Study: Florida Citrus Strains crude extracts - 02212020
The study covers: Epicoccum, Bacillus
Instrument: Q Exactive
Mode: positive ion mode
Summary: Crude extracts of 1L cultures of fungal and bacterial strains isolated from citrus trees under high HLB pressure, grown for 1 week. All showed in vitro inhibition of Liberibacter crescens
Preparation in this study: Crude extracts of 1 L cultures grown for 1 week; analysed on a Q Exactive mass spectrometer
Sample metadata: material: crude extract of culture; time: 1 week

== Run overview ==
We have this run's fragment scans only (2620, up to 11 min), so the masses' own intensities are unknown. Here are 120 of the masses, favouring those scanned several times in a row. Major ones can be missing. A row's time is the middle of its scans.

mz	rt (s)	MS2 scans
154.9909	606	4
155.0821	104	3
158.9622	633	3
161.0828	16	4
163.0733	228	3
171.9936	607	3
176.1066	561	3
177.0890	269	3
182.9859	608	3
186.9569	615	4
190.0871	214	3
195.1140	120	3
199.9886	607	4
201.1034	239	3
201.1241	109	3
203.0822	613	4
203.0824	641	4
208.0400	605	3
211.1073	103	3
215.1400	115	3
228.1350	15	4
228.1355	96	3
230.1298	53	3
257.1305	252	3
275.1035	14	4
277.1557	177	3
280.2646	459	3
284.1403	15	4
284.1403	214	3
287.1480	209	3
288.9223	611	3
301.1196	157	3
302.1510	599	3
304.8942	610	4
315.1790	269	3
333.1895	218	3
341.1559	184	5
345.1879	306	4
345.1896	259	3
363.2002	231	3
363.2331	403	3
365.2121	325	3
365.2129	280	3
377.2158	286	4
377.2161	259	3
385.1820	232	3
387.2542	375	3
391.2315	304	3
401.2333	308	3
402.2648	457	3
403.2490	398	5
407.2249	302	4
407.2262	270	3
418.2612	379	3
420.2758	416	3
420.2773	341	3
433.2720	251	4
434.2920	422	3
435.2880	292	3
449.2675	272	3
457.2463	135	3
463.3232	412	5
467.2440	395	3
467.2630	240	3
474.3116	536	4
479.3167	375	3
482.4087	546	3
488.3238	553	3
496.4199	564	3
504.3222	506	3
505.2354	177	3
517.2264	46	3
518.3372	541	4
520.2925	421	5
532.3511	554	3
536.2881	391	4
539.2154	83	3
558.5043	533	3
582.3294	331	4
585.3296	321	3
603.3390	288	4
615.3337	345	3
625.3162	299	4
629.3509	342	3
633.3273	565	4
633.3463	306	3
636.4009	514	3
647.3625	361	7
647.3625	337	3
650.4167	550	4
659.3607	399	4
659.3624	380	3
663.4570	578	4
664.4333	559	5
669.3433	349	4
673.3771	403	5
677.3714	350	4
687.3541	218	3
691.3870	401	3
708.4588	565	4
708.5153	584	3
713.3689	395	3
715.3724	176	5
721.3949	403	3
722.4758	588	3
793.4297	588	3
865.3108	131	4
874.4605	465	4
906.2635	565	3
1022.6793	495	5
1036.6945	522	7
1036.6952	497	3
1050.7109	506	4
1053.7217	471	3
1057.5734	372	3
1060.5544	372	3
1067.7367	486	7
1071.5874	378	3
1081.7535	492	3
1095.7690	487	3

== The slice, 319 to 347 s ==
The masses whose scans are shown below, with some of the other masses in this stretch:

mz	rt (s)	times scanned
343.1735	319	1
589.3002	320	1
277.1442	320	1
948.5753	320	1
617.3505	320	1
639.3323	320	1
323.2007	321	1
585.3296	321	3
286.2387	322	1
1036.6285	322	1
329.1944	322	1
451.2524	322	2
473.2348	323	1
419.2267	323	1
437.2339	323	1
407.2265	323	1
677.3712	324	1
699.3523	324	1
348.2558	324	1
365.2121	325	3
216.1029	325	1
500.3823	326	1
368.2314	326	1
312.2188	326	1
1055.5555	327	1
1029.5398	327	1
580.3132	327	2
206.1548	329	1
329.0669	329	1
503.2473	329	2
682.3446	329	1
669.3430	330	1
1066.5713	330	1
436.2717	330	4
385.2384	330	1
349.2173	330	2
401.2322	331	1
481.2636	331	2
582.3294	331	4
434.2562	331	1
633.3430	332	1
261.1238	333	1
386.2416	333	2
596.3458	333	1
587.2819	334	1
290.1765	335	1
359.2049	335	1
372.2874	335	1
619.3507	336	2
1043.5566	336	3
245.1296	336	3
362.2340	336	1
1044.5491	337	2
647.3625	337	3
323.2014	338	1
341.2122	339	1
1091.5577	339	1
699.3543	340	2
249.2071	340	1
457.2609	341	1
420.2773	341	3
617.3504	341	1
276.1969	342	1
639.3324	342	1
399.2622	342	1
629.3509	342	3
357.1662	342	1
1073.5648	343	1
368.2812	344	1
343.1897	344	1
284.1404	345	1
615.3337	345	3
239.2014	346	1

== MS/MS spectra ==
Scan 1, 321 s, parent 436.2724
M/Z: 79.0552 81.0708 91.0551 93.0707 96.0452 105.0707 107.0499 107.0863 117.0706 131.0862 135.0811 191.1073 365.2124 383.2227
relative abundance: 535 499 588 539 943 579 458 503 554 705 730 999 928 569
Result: Best ion formula, uncertain: C24H38NO6+. Confidence 0.81.
Annotated peaks:
- 79.0552: C6H7+
- 81.0708: C6H9+
- 91.0551: C7H7+
- 93.0707: C7H9+
- 96.0452: C5H6NO+
- 105.0707: C8H9+
- 107.0499: C7H7O+
- 107.0863: C8H11+
- 117.0706: C9H9+
- 131.0862: C10H11+
- 135.0811: C9H11O+
- 191.1073: C12H15O2+
- 365.2124: C24H29O3+
- 383.2227: C24H31O4+

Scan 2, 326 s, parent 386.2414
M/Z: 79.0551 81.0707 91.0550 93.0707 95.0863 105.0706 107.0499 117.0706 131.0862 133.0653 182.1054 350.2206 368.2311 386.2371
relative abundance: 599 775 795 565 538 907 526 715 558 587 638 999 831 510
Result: Best ion formula, uncertain: C24H33O4+. The selected precursor is its M+1 isotope peak. Confidence 0.57.

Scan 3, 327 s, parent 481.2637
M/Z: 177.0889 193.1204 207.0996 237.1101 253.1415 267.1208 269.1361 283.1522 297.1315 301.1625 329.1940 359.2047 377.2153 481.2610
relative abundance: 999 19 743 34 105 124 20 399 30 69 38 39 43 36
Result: Unknown.

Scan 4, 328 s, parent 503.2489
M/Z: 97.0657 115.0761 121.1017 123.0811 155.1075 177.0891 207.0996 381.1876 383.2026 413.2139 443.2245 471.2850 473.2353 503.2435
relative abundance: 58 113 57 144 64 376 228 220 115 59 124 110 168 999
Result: Small ions: 155.1075 C9H15O2+, 123.0811 C8H11O+, 121.1017 C9H13+, 115.0761 C6H11O2+, 97.0657 C6H9O+.

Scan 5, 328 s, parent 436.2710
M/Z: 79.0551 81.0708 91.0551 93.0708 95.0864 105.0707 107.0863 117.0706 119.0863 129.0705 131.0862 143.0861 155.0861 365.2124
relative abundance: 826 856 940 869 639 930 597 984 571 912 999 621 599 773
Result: Likely formula C24H34O6 ([M+NH4]+, ion C24H38NO6+). Confidence 0.97.
Structure candidates for C24H34O6 [M+NH4]+, most likely first:
- Bamemacrolactin E, CC1CCCC=CC=CC(O)CC(O)C(O)C=CC=CC(O)CC=CC=CC(=O)O1 (0.17)
- Macrolactin X, CC1CCCC(O)C=CC2OC2CC(O)CC=CC=CC(O)CC=CC=CC(=O)O1 (0.04)
- not listed (0.79)
Annotated peaks:
- 79.0551: C6H7+
- 81.0708: C6H9+
- 91.0551: C7H7+
- 93.0708: C7H9+
- 95.0864: C7H11+
- 105.0707: C8H9+
- 107.0863: C8H11+
- 117.0706: C9H9+
- 119.0863: C9H11+
- 129.0705: C10H9+
- 131.0862: C10H11+
- 143.0861: C11H11+
- 155.0861: C12H11+
- 365.2124: C24H29O3+

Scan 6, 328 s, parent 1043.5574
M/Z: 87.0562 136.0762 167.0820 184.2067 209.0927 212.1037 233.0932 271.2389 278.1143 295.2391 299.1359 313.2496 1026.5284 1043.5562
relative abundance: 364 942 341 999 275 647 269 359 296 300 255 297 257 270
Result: [M+H]+ of C48H74N12O14; a weak lead is Iturin A, CC(C)CCCCCCCCC1CC(=O)NC(CC(N)=O)C(=O)NC(Cc2ccc(O)cc2)C(=O)NC(CC(N)=O)C(=O)NC(CCC(N)=O)C(=O)N2CCCC2C(=O)NC(CC(N)=O)C(=O)NC(CO)C(=O)N1 or something close to it. Confidence 0.52. Class: Peptidomimetics.
Annotated peaks:
- 87.0562: C3H7N2O+
- 136.0762: C8H10NO+
- 167.0820: C8H11N2O2+
- 184.2067: C12H26N+
- 209.0927: C10H13N2O3+
- 212.1037: C9H14N3O3+
- 233.0932: C12H13N2O3+
- 271.2389: C15H31N2O2+
- 278.1143: C13H16N3O4+
- 295.2391: C17H31N2O2+
- 313.2496: C17H33N2O3+
- 1026.5284: C48H72N11O14+
- 1043.5562: C48H75N12O14+ (precursor)

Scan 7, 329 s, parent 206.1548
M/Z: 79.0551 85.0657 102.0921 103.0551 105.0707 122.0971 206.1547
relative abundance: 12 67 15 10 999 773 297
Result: Likely formula C13H19NO ([M+H]+, ion C13H20NO+). Confidence 1.00. Class: Fatty Acyls.
Structure candidates for C13H19NO [M+H]+, most likely first:
- N-(2-phenylethyl)pentanamide, CCCCC(=O)NCCc1ccccc1 (0.19)
- 3-methyl-n-(2-phenylethyl)butanamide, CC(C)CC(=O)NCCc1ccccc1 (0.19)
- 2-Methylbutyric acid 2-phenylethylamide, CCC(C)C(=O)NCCc1ccccc1 (0.03)
- not listed (0.59)
Annotated peaks:
- 85.0657: C5H9O+
- 105.0707: C8H9+
- 122.0971: C8H12N+
- 206.1547: C13H20NO+ (precursor)

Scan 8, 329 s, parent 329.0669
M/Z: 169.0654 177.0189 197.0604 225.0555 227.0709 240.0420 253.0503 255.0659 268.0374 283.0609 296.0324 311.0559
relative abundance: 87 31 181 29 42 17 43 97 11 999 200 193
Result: Likely formula C17H12O7 ([M+H]+, ion C17H13O7+). Confidence 0.96.
Annotated peaks:
- 169.0654: C12H9O+
- 197.0604: C13H9O2+
- 227.0709: C14H11O3+
- 253.0503: C15H9O4+
- 255.0659: C15H11O4+
- 283.0609: C16H11O5+
- 311.0559: C17H11O6+

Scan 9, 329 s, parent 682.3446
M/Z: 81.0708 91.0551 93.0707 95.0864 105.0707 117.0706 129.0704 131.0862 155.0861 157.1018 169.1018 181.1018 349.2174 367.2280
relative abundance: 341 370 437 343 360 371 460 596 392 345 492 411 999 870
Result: Likely formula C34H48O13 ([M+NH4]+, ion C34H52NO13+). Confidence 0.97.
Structure candidates for C34H48O13 [M+NH4]+, most likely first:
- Macrolactin W, CC1CCCC=CC=CC(O)CC(O)CC=CC=CC(OC(=O)CCC(=O)OC2OC(CO)C(O)C(O)C2O)CC=CC=CC(=O)O1 (0.16)
- CC1CCCC=CC=CC(O)CC(O)CC=CC=CC(OC2OC(COC(=O)CCC(=O)O)C(O)C(O)C2O)CC=CC=CC(=O)O1 (0.14)
- not listed (0.70)
Annotated peaks:
- 81.0708: C6H9+
- 91.0551: C7H7+
- 93.0707: C7H9+
- 95.0864: C7H11+
- 105.0707: C8H9+
- 117.0706: C9H9+
- 129.0704: C10H9+
- 131.0862: C10H11+
- 155.0861: C12H11+
- 157.1018: C12H13+
- 169.1018: C13H13+
- 181.1018: C14H13+
- 349.2174: C24H29O2+
- 367.2280: C24H31O3+

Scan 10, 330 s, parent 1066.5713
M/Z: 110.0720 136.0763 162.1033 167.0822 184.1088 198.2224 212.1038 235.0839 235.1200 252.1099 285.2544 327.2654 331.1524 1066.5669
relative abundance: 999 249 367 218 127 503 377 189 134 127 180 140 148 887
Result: Small ions: 167.0822 C8H11N2O2+, 162.1033 C9H12N3+, 136.0763 C8H10NO+, 110.0720 C5H8N3+. Often a marker: 136.0763 (tyrosine immonium), 110.0720 (histidine immonium); isomers are possible.

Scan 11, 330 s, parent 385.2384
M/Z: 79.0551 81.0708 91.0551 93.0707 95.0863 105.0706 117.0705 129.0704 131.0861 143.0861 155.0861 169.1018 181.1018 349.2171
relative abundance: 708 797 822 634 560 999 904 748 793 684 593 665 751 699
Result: Ion formula C24H33O4+; adduct and structure open. Confidence 1.00.
Annotated peaks:
- 79.0551: C6H7+
- 81.0708: C6H9+
- 91.0551: C7H7+
- 93.0707: C7H9+
- 95.0863: C7H11+
- 105.0706: C8H9+
- 117.0705: C9H9+
- 129.0704: C10H9+
- 131.0861: C10H11+
- 143.0861: C11H11+
- 155.0861: C12H11+
- 169.1018: C13H13+
- 181.1018: C14H13+
- 349.2171: C24H29O2+

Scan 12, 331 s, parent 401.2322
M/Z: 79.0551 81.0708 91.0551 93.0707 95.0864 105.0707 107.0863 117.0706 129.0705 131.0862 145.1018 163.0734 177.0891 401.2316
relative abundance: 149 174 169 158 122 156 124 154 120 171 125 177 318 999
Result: Small ions: 145.1018 C11H13+, 131.0862 C10H11+, 129.0705 C10H9+, 117.0706 C9H9+, 107.0863 C8H11+, 105.0707 C8H9+, 95.0864 C7H11+, 93.0707 C7H9+, 91.0551 C7H7+, 81.0708 C6H9+, 79.0551 C6H7+. Often a marker: 91.0551 (benzyl or tropylium); isomers are possible. Candidate ion formulas, none certain: C22H34NaO5+, score 0.14.

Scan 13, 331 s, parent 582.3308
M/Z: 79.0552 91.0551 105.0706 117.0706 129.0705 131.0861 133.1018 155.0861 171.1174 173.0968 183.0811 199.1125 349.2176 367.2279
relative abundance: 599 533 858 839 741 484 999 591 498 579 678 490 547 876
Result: [M+NH4]+ of C30H44O10; a weak lead is Macrolactin R, CC1CCCC=CC=CC(O)CC(O)CC=CC=CC(OC2OC(CO)C(O)C(O)C2O)CC=CC=CC(=O)O1 or something close to it. Confidence 0.52.
Structure candidates for C30H44O10 [M+NH4]+, most likely first:
- Macrolactin R, CC1CCCC=CC=CC(O)CC(O)CC=CC=CC(OC2OC(CO)C(O)C(O)C2O)CC=CC=CC(=O)O1 (0.35)
- not listed (0.65)
Annotated peaks:
- 79.0552: C6H7+
- 91.0551: C7H7+
- 105.0706: C8H9+
- 117.0706: C9H9+
- 129.0705: C10H9+
- 131.0861: C10H11+
- 133.1018: C10H13+
- 155.0861: C12H11+
- 171.1174: C13H15+
- 173.0968: C12H13O+
- 183.0811: C13H11O+
- 199.1125: C14H15O+

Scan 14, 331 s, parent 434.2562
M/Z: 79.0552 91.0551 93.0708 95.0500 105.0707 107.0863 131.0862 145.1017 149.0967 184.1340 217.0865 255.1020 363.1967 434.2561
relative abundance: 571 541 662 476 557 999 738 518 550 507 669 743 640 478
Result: Best ion formula, uncertain: C24H36NO6+. Confidence 0.58.
Annotated peaks:
- 79.0552: C6H7+
- 91.0551: C7H7+
- 93.0708: C7H9+
- 95.0500: C6H7O+
- 105.0707: C8H9+
- 107.0863: C8H11+
- 131.0862: C10H11+
- 145.1017: C11H13+
- 149.0967: C10H13O+
- 184.1340: C10H18NO2+
- 217.0865: C13H13O3+
- 363.1967: C24H27O3+
- 434.2561: C24H36NO6+ (precursor)

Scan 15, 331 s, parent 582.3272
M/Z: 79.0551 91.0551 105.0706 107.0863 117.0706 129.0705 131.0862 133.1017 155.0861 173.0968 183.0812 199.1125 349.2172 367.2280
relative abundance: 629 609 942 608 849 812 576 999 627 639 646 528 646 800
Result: [M+NH4]+ of C30H44O10; a weak lead is Macrolactin R, CC1CCCC=CC=CC(O)CC(O)CC=CC=CC(OC2OC(CO)C(O)C(O)C2O)CC=CC=CC(=O)O1 or something close to it. Confidence 0.52.
Structure candidates for C30H44O10 [M+NH4]+, most likely first:
- Macrolactin R, CC1CCCC=CC=CC(O)CC(O)CC=CC=CC(OC2OC(CO)C(O)C(O)C2O)CC=CC=CC(=O)O1 (0.35)
- not listed (0.65)
Annotated peaks:
- 79.0551: C6H7+
- 91.0551: C7H7+
- 105.0706: C8H9+
- 107.0863: C8H11+
- 117.0706: C9H9+
- 129.0705: C10H9+
- 131.0862: C10H11+
- 133.1017: C10H13+
- 155.0861: C12H11+
- 173.0968: C12H13O+
- 183.0812: C13H11O+
- 199.1125: C14H15O+

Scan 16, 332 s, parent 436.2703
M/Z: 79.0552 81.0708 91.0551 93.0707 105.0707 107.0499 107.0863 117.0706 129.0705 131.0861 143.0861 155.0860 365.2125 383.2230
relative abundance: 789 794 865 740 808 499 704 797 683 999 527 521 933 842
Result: Likely formula C24H34O6 ([M+NH4]+, ion C24H38NO6+). Confidence 0.97.
Structure candidates for C24H34O6 [M+NH4]+, most likely first:
- Bamemacrolactin E, CC1CCCC=CC=CC(O)CC(O)C(O)C=CC=CC(O)CC=CC=CC(=O)O1 (0.17)
- Macrolactin X, CC1CCCC(O)C=CC2OC2CC(O)CC=CC=CC(O)CC=CC=CC(=O)O1 (0.04)
- not listed (0.79)
Annotated peaks:
- 79.0552: C6H7+
- 81.0708: C6H9+
- 91.0551: C7H7+
- 93.0707: C7H9+
- 105.0707: C8H9+
- 107.0499: C7H7O+
- 107.0863: C8H11+
- 117.0706: C9H9+
- 129.0705: C10H9+
- 131.0861: C10H11+
- 143.0861: C11H11+
- 155.0860: C12H11+
- 365.2125: C24H29O3+
- 383.2230: C24H31O4+

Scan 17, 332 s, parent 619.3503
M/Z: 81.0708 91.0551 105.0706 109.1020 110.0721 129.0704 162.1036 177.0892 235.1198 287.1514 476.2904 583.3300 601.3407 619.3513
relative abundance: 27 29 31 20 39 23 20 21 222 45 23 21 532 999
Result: Neutral losses: H2O to 601.3407. Small ions: 110.0721 C5H8N3+, 105.0706 C8H9+, 91.0551 C7H7+, 81.0708 C6H9+. Candidate ion formulas, none certain: C27H51N6O8S+, score 0.14; C35H47N4O6+, score 0.11.

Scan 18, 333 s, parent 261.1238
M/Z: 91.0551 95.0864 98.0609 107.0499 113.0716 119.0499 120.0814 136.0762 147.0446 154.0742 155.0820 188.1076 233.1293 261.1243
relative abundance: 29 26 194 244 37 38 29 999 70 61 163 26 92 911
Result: [M+H]+ of C14H16N2O3. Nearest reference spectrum cyclo(tyrosyl-prolyl), O=C1NC(Cc2ccc(O)cc2)C(=O)N2CCCC12; the fit is partial, so an isomer is as likely.
Annotated peaks:
- 98.0609: C5H8NO+
- 107.0499: C7H7O+
- 113.0716: C5H9N2O+
- 119.0499: C8H7O+
- 136.0762: C8H10NO+
- 147.0446: C9H7O2+
- 155.0820: C7H11N2O2+
- 188.1076: C12H14NO+
- 233.1293: C13H17N2O2+
- 261.1243: C14H17N2O3+ (precursor)

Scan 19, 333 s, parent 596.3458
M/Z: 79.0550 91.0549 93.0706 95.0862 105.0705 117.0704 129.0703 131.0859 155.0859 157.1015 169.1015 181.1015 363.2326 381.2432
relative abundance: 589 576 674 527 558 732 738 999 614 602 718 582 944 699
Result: Likely formula C31H46O10 ([M+NH4]+, ion C31H50NO10+). Confidence 0.86.
Annotated peaks:
- 79.0550: C6H7+
- 91.0549: C7H7+
- 93.0706: C7H9+
- 95.0862: C7H11+
- 105.0705: C8H9+
- 117.0704: C9H9+
- 129.0703: C10H9+
- 131.0859: C10H11+
- 155.0859: C12H11+
- 157.1015: C12H13+
- 169.1015: C13H13+
- 181.1015: C14H13+

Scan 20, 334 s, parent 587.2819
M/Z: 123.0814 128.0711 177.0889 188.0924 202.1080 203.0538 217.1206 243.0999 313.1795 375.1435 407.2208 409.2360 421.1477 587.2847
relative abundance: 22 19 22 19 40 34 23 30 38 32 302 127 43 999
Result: [M+Na]+ of C30H44O10; a weak lead is Macrolactin R, CC1CCCC=CC=CC(O)CC(O)CC=CC=CC(OC2OC(CO)C(O)C(O)C2O)CC=CC=CC(=O)O1 or something close to it. Confidence 0.52.
Structure candidates for C30H44O10 [M+Na]+, most likely first:
- Macrolactin R, CC1CCCC=CC=CC(O)CC(O)CC=CC=CC(OC2OC(CO)C(O)C(O)C2O)CC=CC=CC(=O)O1 (0.25)
- Bamemacrolactin C, CC1CCC(O)C=CC=CCCC(O)CC=CC=CC(OC2OC(CO)C(O)C(O)C2O)CC=CC=CC(=O)O1 (0.05)
- not listed (0.70)
Annotated peaks:
- 123.0814: C8H11O+
- 177.0889: C9H14NaO2+
- 203.0538: C6H12NaO6+
- 217.1206: C12H18NaO2+
- 243.0999: C13H16NaO3+
- 313.1795: C18H26NaO3+
- 375.1435: C18H24NaO7+
- 407.2208: C24H32NaO4+
- 409.2360: C24H34NaO4+
- 421.1477: C19H26NaO9+
- 587.2847: C30H44NaO10+ (precursor)

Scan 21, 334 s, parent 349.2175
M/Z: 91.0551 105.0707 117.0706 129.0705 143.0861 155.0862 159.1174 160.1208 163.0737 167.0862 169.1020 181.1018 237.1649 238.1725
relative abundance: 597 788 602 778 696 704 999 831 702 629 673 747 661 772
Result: Ion formula C24H29O2+; adduct and structure open. Confidence 0.99.
Annotated peaks:
- 91.0551: C7H7+
- 105.0707: C8H9+
- 117.0706: C9H9+
- 129.0705: C10H9+
- 143.0861: C11H11+
- 155.0862: C12H11+
- 159.1174: C12H15+
- 167.0862: C13H11+
- 169.1020: C13H13+
- 181.1018: C14H13+
- 237.1649: C18H21+
- 238.1725: C18H22+•

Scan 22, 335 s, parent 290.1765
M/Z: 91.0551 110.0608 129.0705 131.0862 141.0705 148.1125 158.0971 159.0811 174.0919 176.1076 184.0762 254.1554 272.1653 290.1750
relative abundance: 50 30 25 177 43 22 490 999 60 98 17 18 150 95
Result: Ion formula C17H24NO3+; adduct and structure open. Confidence 0.99.
Annotated peaks:
- 91.0551: C7H7+
- 131.0862: C10H11+
- 141.0705: C11H9+
- 158.0971: C11H12N+
- 159.0811: C11H11O+
- 174.0919: C11H12NO+
- 176.1076: C11H14NO+
- 272.1653: C17H22NO2+
- 290.1750: C17H24NO3+ (precursor)

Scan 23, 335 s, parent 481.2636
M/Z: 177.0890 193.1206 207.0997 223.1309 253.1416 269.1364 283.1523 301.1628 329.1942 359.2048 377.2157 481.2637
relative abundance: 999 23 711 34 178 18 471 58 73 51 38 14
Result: No confident match or formula.

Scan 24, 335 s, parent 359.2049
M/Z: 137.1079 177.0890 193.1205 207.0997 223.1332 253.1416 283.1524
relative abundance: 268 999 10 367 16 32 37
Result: Ion formula C14H27N6O5+; adduct and structure open. Confidence 0.97.
Annotated peaks:
- 137.1079: C8H13N2+
- 177.0890: C7H9N6+

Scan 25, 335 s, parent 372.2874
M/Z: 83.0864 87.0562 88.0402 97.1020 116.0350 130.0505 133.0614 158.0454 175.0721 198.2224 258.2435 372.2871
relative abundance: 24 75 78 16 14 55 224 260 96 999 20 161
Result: Candidate ion formulas, none certain: C19H38N3O4+, score 0.86. Top candidate: [M+H]+ of C19H37N3O4. If C19H38N3O4+: fragment formulas: 198.2224 C13H28N+, 175.0721 C6H11N2O4+, 158.0454 C6H8NO4+, 133.0614 C4H9N2O3+, 130.0505 C5H8NO3+, 88.0402 C3H6NO2+, 87.0562 C3H7N2O+.

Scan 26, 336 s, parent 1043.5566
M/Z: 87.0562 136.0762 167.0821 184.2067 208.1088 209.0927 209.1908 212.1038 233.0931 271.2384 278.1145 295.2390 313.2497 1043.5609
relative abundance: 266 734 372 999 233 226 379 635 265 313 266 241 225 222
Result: [M+H]+ of C48H74N12O14; a weak lead is Iturin A, CC(C)CCCCCCCCC1CC(=O)NC(CC(N)=O)C(=O)NC(Cc2ccc(O)cc2)C(=O)NC(CC(N)=O)C(=O)NC(CCC(N)=O)C(=O)N2CCCC2C(=O)NC(CC(N)=O)C(=O)NC(CO)C(=O)N1 or something close to it. Confidence 0.52.
Annotated peaks:
- 87.0562: C3H7N2O+
- 136.0762: C8H10NO+
- 167.0821: C8H11N2O2+
- 184.2067: C12H26N+
- 208.1088: C10H14N3O2+
- 209.0927: C10H13N2O3+
- 209.1908: C14H25O+
- 212.1038: C9H14N3O3+
- 233.0931: C12H13N2O3+
- 271.2384: C15H31N2O2+
- 278.1145: C13H16N3O4+
- 295.2390: C17H31N2O2+
- 313.2497: C17H33N2O3+
- 1043.5609: C48H75N12O14+ (precursor)

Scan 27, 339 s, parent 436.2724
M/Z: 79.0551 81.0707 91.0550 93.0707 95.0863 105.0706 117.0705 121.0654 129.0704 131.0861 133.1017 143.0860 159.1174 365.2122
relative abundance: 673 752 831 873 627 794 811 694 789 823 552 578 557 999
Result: Likely formula C24H34O6 ([M+NH4]+, ion C24H38NO6+). Confidence 0.96.
Structure candidates for C24H34O6 [M+NH4]+, most likely first:
- Bamemacrolactin E, CC1CCCC=CC=CC(O)CC(O)C(O)C=CC=CC(O)CC=CC=CC(=O)O1 (0.17)
- Macrolactin X, CC1CCCC(O)C=CC2OC2CC(O)CC=CC=CC(O)CC=CC=CC(=O)O1 (0.04)
- not listed (0.79)
Annotated peaks:
- 79.0551: C6H7+
- 81.0707: C6H9+
- 91.0550: C7H7+
- 93.0707: C7H9+
- 95.0863: C7H11+
- 105.0706: C8H9+
- 117.0705: C9H9+
- 121.0654: C8H9O+
- 129.0704: C10H9+
- 131.0861: C10H11+
- 133.1017: C10H13+
- 143.0860: C11H11+
- 159.1174: C12H15+
- 365.2122: C24H29O3+

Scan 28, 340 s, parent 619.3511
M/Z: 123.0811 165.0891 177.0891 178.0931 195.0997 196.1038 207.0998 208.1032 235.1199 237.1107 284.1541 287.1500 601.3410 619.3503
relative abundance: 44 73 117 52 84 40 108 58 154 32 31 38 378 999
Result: Neutral losses: H2O to 601.3410. Small ions: 123.0811 C8H11O+.

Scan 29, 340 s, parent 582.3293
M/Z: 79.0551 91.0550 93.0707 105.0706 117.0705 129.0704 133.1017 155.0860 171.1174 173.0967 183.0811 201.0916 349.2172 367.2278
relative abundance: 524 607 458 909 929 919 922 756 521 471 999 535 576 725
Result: [M+NH4]+ of C30H44O10; a weak lead is Macrolactin R, CC1CCCC=CC=CC(O)CC(O)CC=CC=CC(OC2OC(CO)C(O)C(O)C2O)CC=CC=CC(=O)O1 or something close to it. Confidence 0.52.
Structure candidates for C30H44O10 [M+NH4]+, most likely first:
- Macrolactin R, CC1CCCC=CC=CC(O)CC(O)CC=CC=CC(OC2OC(CO)C(O)C(O)C2O)CC=CC=CC(=O)O1 (0.35)
- not listed (0.65)
Annotated peaks:
- 79.0551: C6H7+
- 91.0550: C7H7+
- 93.0707: C7H9+
- 105.0706: C8H9+
- 117.0705: C9H9+
- 129.0704: C10H9+
- 133.1017: C10H13+
- 155.0860: C12H11+
- 171.1174: C13H15+
- 173.0967: C12H13O+
- 183.0811: C13H11O+
- 201.0916: C13H13O2+

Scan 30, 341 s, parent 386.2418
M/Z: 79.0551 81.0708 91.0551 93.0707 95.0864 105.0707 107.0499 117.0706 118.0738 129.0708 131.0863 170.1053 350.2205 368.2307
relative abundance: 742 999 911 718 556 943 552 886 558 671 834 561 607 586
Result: Best ion formula, uncertain: C20H33N3NaO3+. Another ion of the same compound would help confirm this. Confidence 0.63.
Annotated peaks:
- 79.0551: C6H7+
- 81.0708: C6H9+
- 91.0551: C7H7+
- 93.0707: C7H9+
- 95.0864: C7H11+
- 105.0707: C8H9+
- 107.0499: C7H7O+
- 117.0706: C9H9+
- 129.0708: C10H9+
- 131.0863: C10H11+

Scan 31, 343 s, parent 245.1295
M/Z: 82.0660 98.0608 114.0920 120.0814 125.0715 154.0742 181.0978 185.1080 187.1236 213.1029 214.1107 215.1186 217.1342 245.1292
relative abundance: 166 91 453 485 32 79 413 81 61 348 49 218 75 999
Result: Ion formula C14H17N2O2+; adduct and structure open. Confidence 1.00.
Annotated peaks:
- 82.0660: C5H8N+
- 98.0608: C5H8NO+
- 114.0920: C6H12NO+
- 120.0814: C8H10N+
- 125.0715: C6H9N2O+
- 154.0742: C7H10N2O2+•
- 181.0978: C9H13N2O2+
- 185.1080: C12H13N2+
- 187.1236: C12H15N2+
- 213.1029: C13H13N2O+
- 214.1107: C13H14N2O+•
- 215.1186: C13H15N2O+
- 217.1342: C13H17N2O+
- 245.1292: C14H17N2O2+ (precursor)

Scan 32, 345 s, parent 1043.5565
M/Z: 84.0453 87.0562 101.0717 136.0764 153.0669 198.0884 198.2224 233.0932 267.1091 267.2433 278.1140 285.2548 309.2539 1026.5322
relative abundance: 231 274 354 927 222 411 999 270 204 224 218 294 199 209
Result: Likely formula C48H74N12O14 ([M+H]+, ion C48H75N12O14+). Confidence 0.97.
Structure candidates for C48H74N12O14 [M+H]+, most likely first:
- CCCCCCCCCCCC1CC(O)=NC(CC(N)=O)C(O)=NC(Cc2ccc(O)cc2)C(O)=NC(CC(N)=O)C(O)=NC(CCC(N)=O)C(=O)N2CCCC2C(O)=NC(CC(N)=O)C(O)=NC(CO)C(O)=N1 (0.06)
- CCCCCCCCCCCCC1NC(=O)C(CO)NC(=O)C(CC(N)=O)NC(=O)C2CCCN2C(=O)C(CCC(N)=O)NC(=O)C(CC(N)=O)NC(=O)C(Cc2ccc(O)cc2)NC(=O)C(CC(N)=O)NC1=O (0.04)
- not listed (0.90)
Annotated peaks:
- 84.0453: C4H6NO+
- 87.0562: C3H7N2O+
- 101.0717: C4H9N2O+
- 136.0764: C8H10NO+
- 153.0669: C7H9N2O2+
- 198.0884: C8H12N3O3+
- 198.2224: C13H28N+
- 233.0932: C12H13N2O3+
- 278.1140: C13H16N3O4+
- 285.2548: C16H33N2O2+
- 1026.5322: C48H72N11O14+

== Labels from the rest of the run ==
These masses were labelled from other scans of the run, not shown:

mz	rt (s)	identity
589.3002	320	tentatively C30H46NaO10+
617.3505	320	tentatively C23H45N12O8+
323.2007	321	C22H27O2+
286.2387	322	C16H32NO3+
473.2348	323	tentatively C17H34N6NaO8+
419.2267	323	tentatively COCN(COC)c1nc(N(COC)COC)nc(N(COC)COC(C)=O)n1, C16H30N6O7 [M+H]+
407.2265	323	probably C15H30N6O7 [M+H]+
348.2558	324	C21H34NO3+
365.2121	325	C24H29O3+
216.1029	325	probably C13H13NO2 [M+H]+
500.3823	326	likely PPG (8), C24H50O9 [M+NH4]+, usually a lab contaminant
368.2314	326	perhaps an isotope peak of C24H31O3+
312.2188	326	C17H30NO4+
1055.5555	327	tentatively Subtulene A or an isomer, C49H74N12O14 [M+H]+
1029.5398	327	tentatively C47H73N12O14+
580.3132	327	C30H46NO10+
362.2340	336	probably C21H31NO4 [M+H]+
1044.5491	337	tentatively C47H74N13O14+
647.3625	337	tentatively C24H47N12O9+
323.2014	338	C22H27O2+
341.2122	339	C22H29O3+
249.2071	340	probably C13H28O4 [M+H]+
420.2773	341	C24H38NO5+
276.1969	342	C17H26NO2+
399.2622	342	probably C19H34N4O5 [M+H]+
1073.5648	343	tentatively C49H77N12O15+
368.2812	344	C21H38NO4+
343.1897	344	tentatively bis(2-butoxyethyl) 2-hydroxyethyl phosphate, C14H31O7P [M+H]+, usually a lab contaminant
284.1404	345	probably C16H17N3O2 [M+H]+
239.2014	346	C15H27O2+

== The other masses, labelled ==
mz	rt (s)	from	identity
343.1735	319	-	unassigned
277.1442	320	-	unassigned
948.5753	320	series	probably a PEG-type polymer or detergent, in a series 44.026 Da apart in neutral mass
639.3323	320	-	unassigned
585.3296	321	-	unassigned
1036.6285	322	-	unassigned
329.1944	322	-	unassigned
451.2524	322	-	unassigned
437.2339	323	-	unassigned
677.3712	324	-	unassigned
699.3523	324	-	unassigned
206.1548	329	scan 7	probably C13H19NO [M+H]+
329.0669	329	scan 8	probably C17H12O7 [M+H]+
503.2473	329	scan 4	unassigned
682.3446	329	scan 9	probably C34H48O13 [M+NH4]+
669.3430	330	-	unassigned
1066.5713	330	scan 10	unassigned
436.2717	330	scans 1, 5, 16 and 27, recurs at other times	probably C24H34O6 [M+NH4]+ (perhaps background, or a peak's tail)
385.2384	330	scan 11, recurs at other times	C24H33O4+ (perhaps background, or a peak's tail)
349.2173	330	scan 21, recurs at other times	C24H29O2+ (perhaps background, or a peak's tail)
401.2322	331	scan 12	unassigned
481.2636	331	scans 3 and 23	unassigned
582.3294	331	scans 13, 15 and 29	tentatively Macrolactin R or an isomer, C30H44O10 [M+NH4]+
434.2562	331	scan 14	tentatively C24H36NO6+
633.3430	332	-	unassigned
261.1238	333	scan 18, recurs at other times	tentatively cyclo(tyrosyl-prolyl) or an isomer, C14H16N2O3 [M+H]+ (perhaps background, or a peak's tail)
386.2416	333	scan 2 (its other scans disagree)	perhaps an isotope peak of C24H33O4+
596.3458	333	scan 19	probably C31H46O10 [M+NH4]+
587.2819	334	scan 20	tentatively Macrolactin R or an isomer, C30H44O10 [M+Na]+
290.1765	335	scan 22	C17H24NO3+
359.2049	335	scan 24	C14H27N6O5+
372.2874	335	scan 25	unassigned
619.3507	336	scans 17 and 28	unassigned
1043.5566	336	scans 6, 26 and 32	tentatively Iturin A or an isomer, C48H74N12O14 [M+H]+
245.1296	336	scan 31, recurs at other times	C14H17N2O2+ (perhaps background, or a peak's tail)
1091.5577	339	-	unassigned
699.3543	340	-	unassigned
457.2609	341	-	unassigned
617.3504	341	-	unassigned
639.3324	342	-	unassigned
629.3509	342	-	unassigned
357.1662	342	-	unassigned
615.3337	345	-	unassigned